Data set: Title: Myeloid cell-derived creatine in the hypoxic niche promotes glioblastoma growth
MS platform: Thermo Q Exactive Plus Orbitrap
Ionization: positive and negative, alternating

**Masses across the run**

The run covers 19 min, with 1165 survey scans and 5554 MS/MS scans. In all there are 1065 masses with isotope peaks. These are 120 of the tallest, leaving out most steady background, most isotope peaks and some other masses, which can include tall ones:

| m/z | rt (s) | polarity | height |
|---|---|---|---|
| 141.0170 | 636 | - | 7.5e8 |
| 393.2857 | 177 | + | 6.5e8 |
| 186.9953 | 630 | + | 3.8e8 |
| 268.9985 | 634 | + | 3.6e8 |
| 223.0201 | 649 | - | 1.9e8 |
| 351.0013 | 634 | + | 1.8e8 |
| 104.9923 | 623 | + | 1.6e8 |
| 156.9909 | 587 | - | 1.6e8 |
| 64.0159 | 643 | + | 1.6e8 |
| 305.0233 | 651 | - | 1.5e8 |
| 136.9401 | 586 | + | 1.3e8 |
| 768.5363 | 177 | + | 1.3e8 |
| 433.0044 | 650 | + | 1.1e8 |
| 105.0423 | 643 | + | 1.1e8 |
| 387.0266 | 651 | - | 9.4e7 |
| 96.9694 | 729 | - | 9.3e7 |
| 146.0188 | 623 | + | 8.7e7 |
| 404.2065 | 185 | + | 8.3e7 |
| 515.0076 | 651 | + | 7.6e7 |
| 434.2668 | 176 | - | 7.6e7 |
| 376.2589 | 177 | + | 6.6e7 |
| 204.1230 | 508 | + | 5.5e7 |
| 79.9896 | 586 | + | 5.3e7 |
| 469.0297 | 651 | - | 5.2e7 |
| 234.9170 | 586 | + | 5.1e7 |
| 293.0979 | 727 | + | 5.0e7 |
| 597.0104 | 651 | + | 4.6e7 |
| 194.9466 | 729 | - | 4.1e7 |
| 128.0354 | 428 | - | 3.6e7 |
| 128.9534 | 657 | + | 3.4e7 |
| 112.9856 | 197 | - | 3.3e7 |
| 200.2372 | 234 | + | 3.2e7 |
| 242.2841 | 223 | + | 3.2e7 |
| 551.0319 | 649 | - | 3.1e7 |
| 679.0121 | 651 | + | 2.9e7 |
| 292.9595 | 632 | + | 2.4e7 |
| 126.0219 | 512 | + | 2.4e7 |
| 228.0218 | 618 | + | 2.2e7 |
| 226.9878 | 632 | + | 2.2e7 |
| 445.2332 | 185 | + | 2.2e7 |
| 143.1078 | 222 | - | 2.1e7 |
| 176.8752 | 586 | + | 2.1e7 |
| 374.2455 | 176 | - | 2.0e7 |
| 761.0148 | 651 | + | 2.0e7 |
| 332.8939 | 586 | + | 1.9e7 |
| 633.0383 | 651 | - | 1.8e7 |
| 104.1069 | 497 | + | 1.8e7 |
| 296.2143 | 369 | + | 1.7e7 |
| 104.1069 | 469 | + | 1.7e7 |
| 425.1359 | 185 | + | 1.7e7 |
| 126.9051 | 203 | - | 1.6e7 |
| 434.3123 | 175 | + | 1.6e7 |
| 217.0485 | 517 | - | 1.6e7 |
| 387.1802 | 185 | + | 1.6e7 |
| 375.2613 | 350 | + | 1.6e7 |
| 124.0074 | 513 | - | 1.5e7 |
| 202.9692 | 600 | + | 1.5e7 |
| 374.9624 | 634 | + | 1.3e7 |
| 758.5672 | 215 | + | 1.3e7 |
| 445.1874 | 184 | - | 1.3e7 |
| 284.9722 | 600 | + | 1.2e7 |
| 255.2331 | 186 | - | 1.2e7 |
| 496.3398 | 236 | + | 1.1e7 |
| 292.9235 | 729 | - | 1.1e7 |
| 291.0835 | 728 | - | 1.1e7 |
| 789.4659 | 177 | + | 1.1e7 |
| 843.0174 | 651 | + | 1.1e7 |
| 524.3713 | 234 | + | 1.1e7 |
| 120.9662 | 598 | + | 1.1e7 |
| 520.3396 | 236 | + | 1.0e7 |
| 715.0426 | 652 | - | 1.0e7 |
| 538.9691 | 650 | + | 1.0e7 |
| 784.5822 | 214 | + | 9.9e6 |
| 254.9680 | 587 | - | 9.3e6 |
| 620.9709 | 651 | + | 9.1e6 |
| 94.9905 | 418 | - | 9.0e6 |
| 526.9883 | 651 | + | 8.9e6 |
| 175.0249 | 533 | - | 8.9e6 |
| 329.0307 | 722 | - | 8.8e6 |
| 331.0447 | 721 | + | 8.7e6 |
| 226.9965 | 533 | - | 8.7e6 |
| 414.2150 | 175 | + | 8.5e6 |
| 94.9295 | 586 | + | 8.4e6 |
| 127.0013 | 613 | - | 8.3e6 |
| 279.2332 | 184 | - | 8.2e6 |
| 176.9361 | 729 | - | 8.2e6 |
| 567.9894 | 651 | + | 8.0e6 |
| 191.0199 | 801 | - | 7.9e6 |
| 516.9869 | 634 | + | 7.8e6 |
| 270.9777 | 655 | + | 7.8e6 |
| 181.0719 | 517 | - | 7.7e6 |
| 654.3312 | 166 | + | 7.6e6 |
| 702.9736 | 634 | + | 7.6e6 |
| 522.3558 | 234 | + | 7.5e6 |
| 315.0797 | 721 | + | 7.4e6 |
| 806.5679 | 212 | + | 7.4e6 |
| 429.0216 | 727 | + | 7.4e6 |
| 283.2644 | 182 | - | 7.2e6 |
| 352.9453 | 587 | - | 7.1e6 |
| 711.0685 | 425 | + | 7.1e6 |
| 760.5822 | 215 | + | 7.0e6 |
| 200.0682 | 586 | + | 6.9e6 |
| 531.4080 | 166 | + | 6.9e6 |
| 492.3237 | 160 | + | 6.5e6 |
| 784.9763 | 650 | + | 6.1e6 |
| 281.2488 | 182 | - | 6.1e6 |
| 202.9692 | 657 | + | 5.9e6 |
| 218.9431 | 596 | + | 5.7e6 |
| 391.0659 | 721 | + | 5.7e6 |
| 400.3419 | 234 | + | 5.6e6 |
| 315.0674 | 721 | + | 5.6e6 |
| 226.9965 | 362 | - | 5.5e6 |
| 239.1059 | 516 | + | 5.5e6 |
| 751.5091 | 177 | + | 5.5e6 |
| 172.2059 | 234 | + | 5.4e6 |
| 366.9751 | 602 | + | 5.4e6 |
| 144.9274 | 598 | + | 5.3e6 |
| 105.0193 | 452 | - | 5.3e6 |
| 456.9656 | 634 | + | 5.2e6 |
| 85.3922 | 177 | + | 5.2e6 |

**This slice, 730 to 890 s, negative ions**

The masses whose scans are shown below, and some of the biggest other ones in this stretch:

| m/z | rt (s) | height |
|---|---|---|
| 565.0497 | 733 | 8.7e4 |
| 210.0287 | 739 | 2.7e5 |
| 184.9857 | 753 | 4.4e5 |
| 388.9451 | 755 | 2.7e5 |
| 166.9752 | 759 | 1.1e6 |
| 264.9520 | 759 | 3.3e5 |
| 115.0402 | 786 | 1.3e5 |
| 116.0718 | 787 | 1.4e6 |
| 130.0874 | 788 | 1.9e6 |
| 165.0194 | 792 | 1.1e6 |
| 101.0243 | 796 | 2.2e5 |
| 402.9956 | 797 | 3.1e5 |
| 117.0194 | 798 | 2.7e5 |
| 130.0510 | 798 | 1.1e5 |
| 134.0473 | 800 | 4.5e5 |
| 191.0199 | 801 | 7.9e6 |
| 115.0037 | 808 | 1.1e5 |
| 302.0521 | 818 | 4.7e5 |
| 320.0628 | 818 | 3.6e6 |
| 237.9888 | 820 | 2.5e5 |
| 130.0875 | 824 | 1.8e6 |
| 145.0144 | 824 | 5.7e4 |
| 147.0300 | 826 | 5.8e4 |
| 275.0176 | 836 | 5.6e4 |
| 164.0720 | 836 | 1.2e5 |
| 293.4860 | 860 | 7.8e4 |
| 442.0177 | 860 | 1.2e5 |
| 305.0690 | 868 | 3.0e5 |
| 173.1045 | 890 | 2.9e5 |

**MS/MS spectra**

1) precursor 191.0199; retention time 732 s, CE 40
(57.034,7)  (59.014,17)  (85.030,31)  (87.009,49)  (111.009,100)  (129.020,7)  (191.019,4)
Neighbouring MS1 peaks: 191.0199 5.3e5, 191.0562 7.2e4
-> Citric acid, C6H8O7, [M-H]-, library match (level 2). SMILES O=C(O)CC(O)(CC(=O)O)C(=O)O. (Organic acids and derivatives / Carboxylic acids and derivatives).
Fragment ions:
57.034 = C3H5O-
59.014 = C2H3O2- acetate or sugar cross-ring ion
85.030 = C4H5O2-
87.009 = C3H3O3-
111.009 = C5H3O3- (loss of CH4O4)
129.020 = C5H5O4- (loss of CH2O3)
191.019 = C6H7O7- precursor

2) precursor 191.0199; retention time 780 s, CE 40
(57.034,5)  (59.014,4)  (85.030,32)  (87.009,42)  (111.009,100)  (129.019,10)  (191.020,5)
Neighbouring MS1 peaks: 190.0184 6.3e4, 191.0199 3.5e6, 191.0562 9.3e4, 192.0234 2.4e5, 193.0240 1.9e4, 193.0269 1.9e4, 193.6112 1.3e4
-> Citric acid, C6H8O7, [M-H]-, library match (level 2). SMILES O=C(O)CC(O)(CC(=O)O)C(=O)O. Compound class: Organic acids and derivatives > Carboxylic acids and derivatives.
Fragment ions:
57.034 = C3H5O-
85.030 = C4H5O2-
87.009 = C3H3O3-
111.009 = C5H3O3- (loss of CH4O4)
129.019 = C5H5O4- (loss of CH2O3)
191.020 = C6H7O7- precursor

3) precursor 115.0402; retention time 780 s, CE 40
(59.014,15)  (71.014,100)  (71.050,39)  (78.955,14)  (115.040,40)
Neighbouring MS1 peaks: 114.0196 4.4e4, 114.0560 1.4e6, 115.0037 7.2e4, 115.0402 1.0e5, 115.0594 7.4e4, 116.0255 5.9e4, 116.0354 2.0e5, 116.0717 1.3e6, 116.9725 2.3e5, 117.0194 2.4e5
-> Likely formula C5H8O3 ([M-H]-, ion C5H7O3-).
Chance of each structure for C5H8O3 [M-H]-:
5-oxopentanoate, O=CCCCC(=O)O (15%)
4-methyloxetane-2-carboxylic acid, CC1CC(C(=O)O)O1 (12%)
4-(1-hydroxyethyl)oxetan-2-one, CC(O)C1CC(=O)O1 (5%)
not listed (68%)
Fragment ions:
59.014 = C2H3O2- (loss of C3H4O)
71.014 = C3H3O2- (loss of C2H4O)
71.050 = C4H7O- (loss of CO2)
115.040 = C5H7O3- precursor

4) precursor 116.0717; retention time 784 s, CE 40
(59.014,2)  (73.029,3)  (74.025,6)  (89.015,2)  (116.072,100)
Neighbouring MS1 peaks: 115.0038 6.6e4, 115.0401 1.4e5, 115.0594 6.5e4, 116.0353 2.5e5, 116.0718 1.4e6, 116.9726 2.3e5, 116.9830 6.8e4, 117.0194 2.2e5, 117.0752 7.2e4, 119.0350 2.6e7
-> The ion is C5H10NO2-. Likely class: Carboxylic acids and derivatives.
Fragment ions:
59.014 = C2H3O2- (loss of C3H7N)
73.029 = C3H5O2- (loss of C2H5N)
74.025 = C2H4NO2- (loss of C3H6)
116.072 = C5H10NO2- precursor

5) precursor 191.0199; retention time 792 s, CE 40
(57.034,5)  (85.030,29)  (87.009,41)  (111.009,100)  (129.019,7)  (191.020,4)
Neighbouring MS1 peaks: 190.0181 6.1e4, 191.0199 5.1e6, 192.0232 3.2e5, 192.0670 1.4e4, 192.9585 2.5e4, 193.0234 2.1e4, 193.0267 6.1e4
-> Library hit: Citric acid; C6H8O7; [M-H]-; O=C(O)CC(O)(CC(=O)O)C(=O)O. Belongs to Organic acids and derivatives / Carboxylic acids and derivatives.
Fragment ions:
57.034 = C3H5O-
85.030 = C4H5O2-
87.009 = C3H3O3-
111.009 = C5H3O3- (loss of CH4O4)
129.019 = C5H5O4- (loss of CH2O3)
191.020 = C6H7O7- precursor

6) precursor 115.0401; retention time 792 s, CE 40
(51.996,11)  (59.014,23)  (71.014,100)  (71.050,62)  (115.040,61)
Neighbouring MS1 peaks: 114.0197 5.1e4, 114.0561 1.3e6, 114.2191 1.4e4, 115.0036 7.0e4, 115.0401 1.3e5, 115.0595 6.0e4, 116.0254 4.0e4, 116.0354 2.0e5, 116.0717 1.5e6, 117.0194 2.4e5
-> Likely formula C5H8O3 ([M-H]-, ion C5H7O3-).
Chance of each structure for C5H8O3 [M-H]-:
5-oxopentanoate, O=CCCCC(=O)O (22%)
not listed (78%)
Fragment ions:
51.996 = C3O-•
59.014 = C2H3O2- (loss of C3H4O)
71.014 = C3H3O2- (loss of C2H4O)
71.050 = C4H7O- (loss of CO2)
115.040 = C5H7O3- precursor

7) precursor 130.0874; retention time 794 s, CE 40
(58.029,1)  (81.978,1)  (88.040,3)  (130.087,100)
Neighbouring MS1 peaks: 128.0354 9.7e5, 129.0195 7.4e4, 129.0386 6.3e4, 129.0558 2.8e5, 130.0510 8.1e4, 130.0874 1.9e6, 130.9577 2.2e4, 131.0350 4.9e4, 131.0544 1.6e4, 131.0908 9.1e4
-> The ion is C6H12NO2-.
Fragment ions:
58.029 = C2H4NO- (loss of C4H8O)
88.040 = C3H6NO2- (loss of C3H6)
130.087 = C6H12NO2- precursor

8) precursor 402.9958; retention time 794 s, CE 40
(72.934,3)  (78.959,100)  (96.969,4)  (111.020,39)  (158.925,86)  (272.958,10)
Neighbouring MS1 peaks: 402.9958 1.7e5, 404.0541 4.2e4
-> C9H14N2O12P2, seen as [M-H]-; assigned to Uridine 5'-diphosphate, O=c1ccn(C2OC(COP(=O)(O)OP(=O)(O)O)C(O)C2O)c(=O)[nH]1. Likely class: Pyrimidine nucleotides.
Chance of each structure for C9H14N2O12P2 [M-H]-:
Uridine 5'-diphosphate, O=c1ccn(C2OC(COP(=O)(O)OP(=O)(O)O)C(O)C2O)c(=O)[nH]1 (90%)
not listed (10%)
Fragment ions:
78.959 = O3P- metaphosphate
96.969 = H2O4P- dihydrogen phosphate
111.020 = C4H3N2O2- from *n1ccc(=O)[nH]c1=O
272.958 = C5H7O9P2-

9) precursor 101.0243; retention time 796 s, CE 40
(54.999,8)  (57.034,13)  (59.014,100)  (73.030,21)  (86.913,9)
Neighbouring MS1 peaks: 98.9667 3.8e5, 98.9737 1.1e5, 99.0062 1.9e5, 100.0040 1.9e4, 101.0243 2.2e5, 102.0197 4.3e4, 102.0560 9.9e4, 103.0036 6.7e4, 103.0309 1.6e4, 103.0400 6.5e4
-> The ion is C4H5O3-.
Fragment ions:
57.034 = C3H5O- (loss of CO2)
59.014 = C2H3O2- (loss of C2H2O)
73.030 = C3H5O2- (loss of CO)

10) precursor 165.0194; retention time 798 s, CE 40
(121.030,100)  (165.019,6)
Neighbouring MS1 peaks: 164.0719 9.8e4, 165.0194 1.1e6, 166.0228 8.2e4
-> Likely formula C8H6O4 ([M-H]-, ion C8H5O4-).
Chance of each structure for C8H6O4 [M-H]-:
Terephthalic acid, O=C(O)c1ccc(C(=O)O)cc1 (41%)
not listed (59%)
Fragment ions:
121.030 = C7H5O2- (loss of CO2)
165.019 = C8H5O4- precursor

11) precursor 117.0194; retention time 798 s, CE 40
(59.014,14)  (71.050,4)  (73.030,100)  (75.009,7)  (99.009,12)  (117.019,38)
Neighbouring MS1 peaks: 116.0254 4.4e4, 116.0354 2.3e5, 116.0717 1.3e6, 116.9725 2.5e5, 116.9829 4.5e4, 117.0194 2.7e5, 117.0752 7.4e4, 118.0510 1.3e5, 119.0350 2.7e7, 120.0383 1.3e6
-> The ion is C4H5O4-.
Fragment ions:
59.014 = C2H3O2- (loss of C2H2O2)
73.030 = C3H5O2- (loss of CO2)
75.009 = C2H3O3- (loss of C2H2O)
99.009 = C4H3O3- (loss of H2O)
117.019 = C4H5O4- precursor

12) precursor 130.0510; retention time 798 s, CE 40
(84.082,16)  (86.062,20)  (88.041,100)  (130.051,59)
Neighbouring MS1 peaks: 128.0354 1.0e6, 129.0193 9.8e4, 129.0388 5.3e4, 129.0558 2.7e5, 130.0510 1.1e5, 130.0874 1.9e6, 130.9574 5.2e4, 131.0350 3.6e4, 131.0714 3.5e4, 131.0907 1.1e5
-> Likely formula C5H9NO3 ([M-H]-, ion C5H8NO3-). Likely class: Carboxylic acids and derivatives.
Chance of each structure for C5H9NO3 [M-H]-:
N-acetylalanine, CC(=O)NC(C)C(=O)O (43%)
not listed (57%)
Fragment ions:
86.062 = C4H8NO- (loss of CO2)
88.041 = C3H6NO2- (loss of C2H2O)
130.051 = C5H8NO3- precursor

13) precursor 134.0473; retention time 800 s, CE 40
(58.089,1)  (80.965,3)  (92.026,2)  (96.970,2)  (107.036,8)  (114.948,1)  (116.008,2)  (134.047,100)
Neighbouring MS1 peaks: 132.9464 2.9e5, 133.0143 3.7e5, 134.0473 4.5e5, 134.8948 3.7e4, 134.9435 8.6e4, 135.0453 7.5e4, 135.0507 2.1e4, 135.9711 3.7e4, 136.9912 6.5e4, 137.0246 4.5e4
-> The ion is C5H4N5-.
Fragment ions:
92.026 = C4H2N3- (loss of CH2N2)
107.036 = C4H3N4- (loss of HCN)
134.047 = C5H4N5- precursor

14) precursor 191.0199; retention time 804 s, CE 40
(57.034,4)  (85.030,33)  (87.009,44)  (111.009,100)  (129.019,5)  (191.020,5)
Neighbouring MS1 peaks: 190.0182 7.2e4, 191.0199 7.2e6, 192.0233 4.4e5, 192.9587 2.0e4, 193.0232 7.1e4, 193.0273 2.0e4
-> Neutral formula C6H8O7 ([M-H]-); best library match Citric acid, SMILES O=C(O)CC(O)(CC(=O)O)C(=O)O. Compound class: Carboxylic acids and derivatives.
Fragment ions:
57.034 = C3H5O-
85.030 = C4H5O2-
87.009 = C3H3O3-
111.009 = C5H3O3- (loss of CH4O4)
129.019 = C5H5O4- (loss of CH2O3)
191.020 = C6H7O7- precursor

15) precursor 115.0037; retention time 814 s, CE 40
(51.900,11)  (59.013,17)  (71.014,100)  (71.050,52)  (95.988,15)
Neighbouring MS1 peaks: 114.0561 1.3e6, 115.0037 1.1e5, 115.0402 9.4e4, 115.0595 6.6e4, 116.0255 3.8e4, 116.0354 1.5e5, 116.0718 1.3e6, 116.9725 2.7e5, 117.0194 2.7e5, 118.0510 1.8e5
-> Tentatively Fumaric acid, O=C(O)C=CC(=O)O or a related isomer (C4H4O4, [M-H]-). The spectrum may be mixed.
Chance of each structure for C4H4O4 [M-H]-:
Fumaric acid, O=C(O)C=CC(=O)O (44%)
not listed (56%)
Fragment ions:
59.013 = C2H3O2- (loss of C2O2)
71.014 = C3H3O2- (loss of CO2)

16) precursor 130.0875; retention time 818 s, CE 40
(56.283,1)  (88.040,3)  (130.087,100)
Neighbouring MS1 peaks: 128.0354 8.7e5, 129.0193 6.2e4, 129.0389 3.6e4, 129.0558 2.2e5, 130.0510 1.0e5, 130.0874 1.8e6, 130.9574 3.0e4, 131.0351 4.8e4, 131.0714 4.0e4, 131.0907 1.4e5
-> The ion is C6H12NO2-. This scan alone may not settle the call.
Fragment ions:
88.040 = C3H6NO2- (loss of C3H6)
130.087 = C6H12NO2- precursor

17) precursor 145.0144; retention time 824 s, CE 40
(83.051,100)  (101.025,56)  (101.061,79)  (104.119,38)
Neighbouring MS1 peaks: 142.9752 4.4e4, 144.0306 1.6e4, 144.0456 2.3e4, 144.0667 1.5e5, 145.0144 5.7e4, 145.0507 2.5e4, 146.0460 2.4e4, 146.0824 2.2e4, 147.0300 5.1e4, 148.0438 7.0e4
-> Ion formula probably C5H5O5-.

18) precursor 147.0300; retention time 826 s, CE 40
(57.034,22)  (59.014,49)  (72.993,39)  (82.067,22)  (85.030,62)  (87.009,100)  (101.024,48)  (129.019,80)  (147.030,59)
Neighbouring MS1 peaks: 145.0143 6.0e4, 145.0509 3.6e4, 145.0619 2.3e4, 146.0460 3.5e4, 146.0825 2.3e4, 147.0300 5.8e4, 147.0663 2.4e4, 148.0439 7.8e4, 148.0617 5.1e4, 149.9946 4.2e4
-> Formula C5H8O5, ion [M-H]-. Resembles Citramalic acid (CC(O)(CC(=O)O)C(=O)O) but not peak for peak; possibly an isomer. Could also be 3-Hydroxyglutaric acid (O=C(O)CC(O)CC(=O)O). Class: Lipids and lipid-like molecules > Fatty Acyls.
Fragment ions:
57.034 = C3H5O- (loss of C2H2O4)
59.014 = C2H3O2- (loss of C3H4O3)
85.030 = C4H5O2- (loss of CH2O3)
87.009 = C3H3O3- (loss of C2H4O2)
101.024 = C4H5O3- (loss of CH2O2)
129.019 = C5H5O4- (loss of H2O)
147.030 = C5H7O5- precursor

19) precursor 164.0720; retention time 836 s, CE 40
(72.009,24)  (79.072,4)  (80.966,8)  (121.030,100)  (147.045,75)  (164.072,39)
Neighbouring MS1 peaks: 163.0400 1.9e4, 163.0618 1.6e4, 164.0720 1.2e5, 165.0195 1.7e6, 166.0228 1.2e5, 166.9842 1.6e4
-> [M-H]- of C9H11NO2; best candidate, uncertain: Phenylalanine, NC(Cc1ccccc1)C(=O)O.
Chance of each structure for C9H11NO2 [M-H]-:
Phenylalanine, NC(Cc1ccccc1)C(=O)O (54%)
not listed (46%)
Fragment ions:
72.009 = C2H2NO2- (loss of C7H8)
121.030 = C7H5O2- (loss of C2H5N)
147.045 = C9H7O2- (loss of NH3)
164.072 = C9H10NO2- precursor

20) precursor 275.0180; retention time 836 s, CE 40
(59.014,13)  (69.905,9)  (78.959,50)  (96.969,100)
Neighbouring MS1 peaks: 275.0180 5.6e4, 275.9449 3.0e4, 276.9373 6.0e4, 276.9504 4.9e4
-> The ion is C6H12O10P-.
Fragment ions:
59.014 = C2H3O2-
78.959 = O3P-
96.969 = H2O4P-

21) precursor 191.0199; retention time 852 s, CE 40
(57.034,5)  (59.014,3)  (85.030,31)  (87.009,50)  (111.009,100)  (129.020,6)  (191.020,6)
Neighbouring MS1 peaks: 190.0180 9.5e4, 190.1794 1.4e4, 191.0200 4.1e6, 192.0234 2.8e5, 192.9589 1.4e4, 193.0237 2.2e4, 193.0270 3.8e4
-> Neutral formula C6H8O7 ([M-H]-); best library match Citric acid, SMILES O=C(O)CC(O)(CC(=O)O)C(=O)O. Class: Organic acids and derivatives > Carboxylic acids and derivatives.
Fragment ions:
57.034 = C3H5O-
59.014 = C2H3O2- acetate or sugar cross-ring ion
85.030 = C4H5O2-
87.009 = C3H3O3-
111.009 = C5H3O3- (loss of CH4O4)
129.020 = C5H5O4- (loss of CH2O3)
191.020 = C6H7O7- precursor

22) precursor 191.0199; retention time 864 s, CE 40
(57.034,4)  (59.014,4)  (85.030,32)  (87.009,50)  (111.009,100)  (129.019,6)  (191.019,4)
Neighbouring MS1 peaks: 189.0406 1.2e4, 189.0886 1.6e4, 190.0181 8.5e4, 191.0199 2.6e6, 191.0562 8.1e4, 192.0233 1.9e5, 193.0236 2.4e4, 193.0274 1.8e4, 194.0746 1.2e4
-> [M-H]- of Citric acid (C6H8O7); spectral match. OC(=O)C(O)(CC(=O)O)CC(=O)O. Compound class: Organic acids and derivatives / Carboxylic acids and derivatives.
Fragment ions:
57.034 = C3H5O-
85.030 = C4H5O2-
87.009 = C3H3O3-
111.009 = C5H3O3- (loss of CH4O4)
129.019 = C5H5O4- (loss of CH2O3)
191.019 = C6H7O7- precursor

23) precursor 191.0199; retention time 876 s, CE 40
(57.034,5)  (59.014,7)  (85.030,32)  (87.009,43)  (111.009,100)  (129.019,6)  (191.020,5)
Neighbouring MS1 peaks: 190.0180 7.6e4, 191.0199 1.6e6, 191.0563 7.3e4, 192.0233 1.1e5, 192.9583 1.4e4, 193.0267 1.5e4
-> C6H8O7, seen as [M-H]-. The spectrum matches Citric acid, O=C(O)CC(O)(CC(=O)O)C(=O)O (MSI level 2). Class: Organic acids and derivatives / Carboxylic acids and derivatives.
Fragment ions:
57.034 = C3H5O-
85.030 = C4H5O2-
87.009 = C3H3O3-
111.009 = C5H3O3- (loss of CH4O4)
129.019 = C5H5O4- (loss of CH2O3)
191.020 = C6H7O7- precursor

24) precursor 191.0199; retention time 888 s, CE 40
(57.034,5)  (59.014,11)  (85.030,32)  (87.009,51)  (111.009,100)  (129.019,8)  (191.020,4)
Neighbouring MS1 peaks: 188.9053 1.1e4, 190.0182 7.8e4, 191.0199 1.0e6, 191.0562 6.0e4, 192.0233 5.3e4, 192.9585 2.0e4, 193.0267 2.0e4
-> [M-H]-, C6H8O7, C(O)(CC(=O)O)(CC(=O)O)C(=O)O, Citric acid [level 2]. (Organic acids and derivatives / Carboxylic acids and derivatives).
Fragment ions:
57.034 = C3H5O-
59.014 = C2H3O2- acetate or sugar cross-ring ion
85.030 = C4H5O2-
87.009 = C3H3O3-
111.009 = C5H3O3- (loss of CH4O4)
129.019 = C5H5O4- (loss of CH2O3)
191.020 = C6H7O7- precursor

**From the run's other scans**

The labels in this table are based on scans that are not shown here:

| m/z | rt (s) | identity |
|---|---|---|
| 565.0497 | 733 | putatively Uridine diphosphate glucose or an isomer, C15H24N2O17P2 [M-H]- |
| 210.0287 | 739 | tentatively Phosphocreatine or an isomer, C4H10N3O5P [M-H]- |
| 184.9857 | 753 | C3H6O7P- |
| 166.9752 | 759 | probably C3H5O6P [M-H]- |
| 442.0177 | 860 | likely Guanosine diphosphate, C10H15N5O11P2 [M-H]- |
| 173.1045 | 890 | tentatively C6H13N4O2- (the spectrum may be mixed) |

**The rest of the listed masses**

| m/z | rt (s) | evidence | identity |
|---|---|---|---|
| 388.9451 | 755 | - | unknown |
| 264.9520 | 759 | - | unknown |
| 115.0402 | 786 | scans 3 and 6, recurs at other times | probably C5H8O3 [M-H]- (perhaps background, or a peak's tail) |
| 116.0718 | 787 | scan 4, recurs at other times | C5H10NO2- (perhaps background, or a peak's tail) |
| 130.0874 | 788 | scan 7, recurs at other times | C6H12NO2- (perhaps background, or a peak's tail) |
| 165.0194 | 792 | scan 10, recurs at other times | probably C8H6O4 [M-H]- (perhaps background, or a peak's tail) |
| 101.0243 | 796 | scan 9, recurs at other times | C4H5O3- (perhaps background, or a peak's tail) |
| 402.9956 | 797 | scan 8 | Uridine 5'-diphosphate, C9H14N2O12P2 [M-H]- |
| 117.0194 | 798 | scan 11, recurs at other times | C4H5O4- (perhaps background, or a peak's tail) |
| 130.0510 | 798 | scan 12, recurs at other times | probably C5H9NO3 [M-H]- (perhaps background, or a peak's tail) |
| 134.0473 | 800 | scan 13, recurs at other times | C5H4N5- (perhaps background, or a peak's tail) |
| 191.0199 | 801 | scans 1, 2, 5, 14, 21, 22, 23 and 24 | putatively Citric acid, C6H8O7 [M-H]- |
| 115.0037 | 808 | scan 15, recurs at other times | tentatively Fumaric acid or an isomer, C4H4O4 [M-H]- (the spectrum may be mixed) (perhaps background, or a peak's tail) |
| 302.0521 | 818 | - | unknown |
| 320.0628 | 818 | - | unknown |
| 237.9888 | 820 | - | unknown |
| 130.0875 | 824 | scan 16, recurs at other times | probably C6H12NO2- (perhaps background, or a peak's tail) |
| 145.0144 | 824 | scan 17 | tentatively C5H5O5- |
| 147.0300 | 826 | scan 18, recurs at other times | tentatively Citramalic acid or an isomer, C5H8O5 [M-H]- (perhaps background, or a peak's tail) |
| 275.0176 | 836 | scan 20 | C6H12O10P- |
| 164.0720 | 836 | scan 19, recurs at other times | tentatively Phenylalanine, C9H11NO2 [M-H]- (perhaps background, or a peak's tail) |
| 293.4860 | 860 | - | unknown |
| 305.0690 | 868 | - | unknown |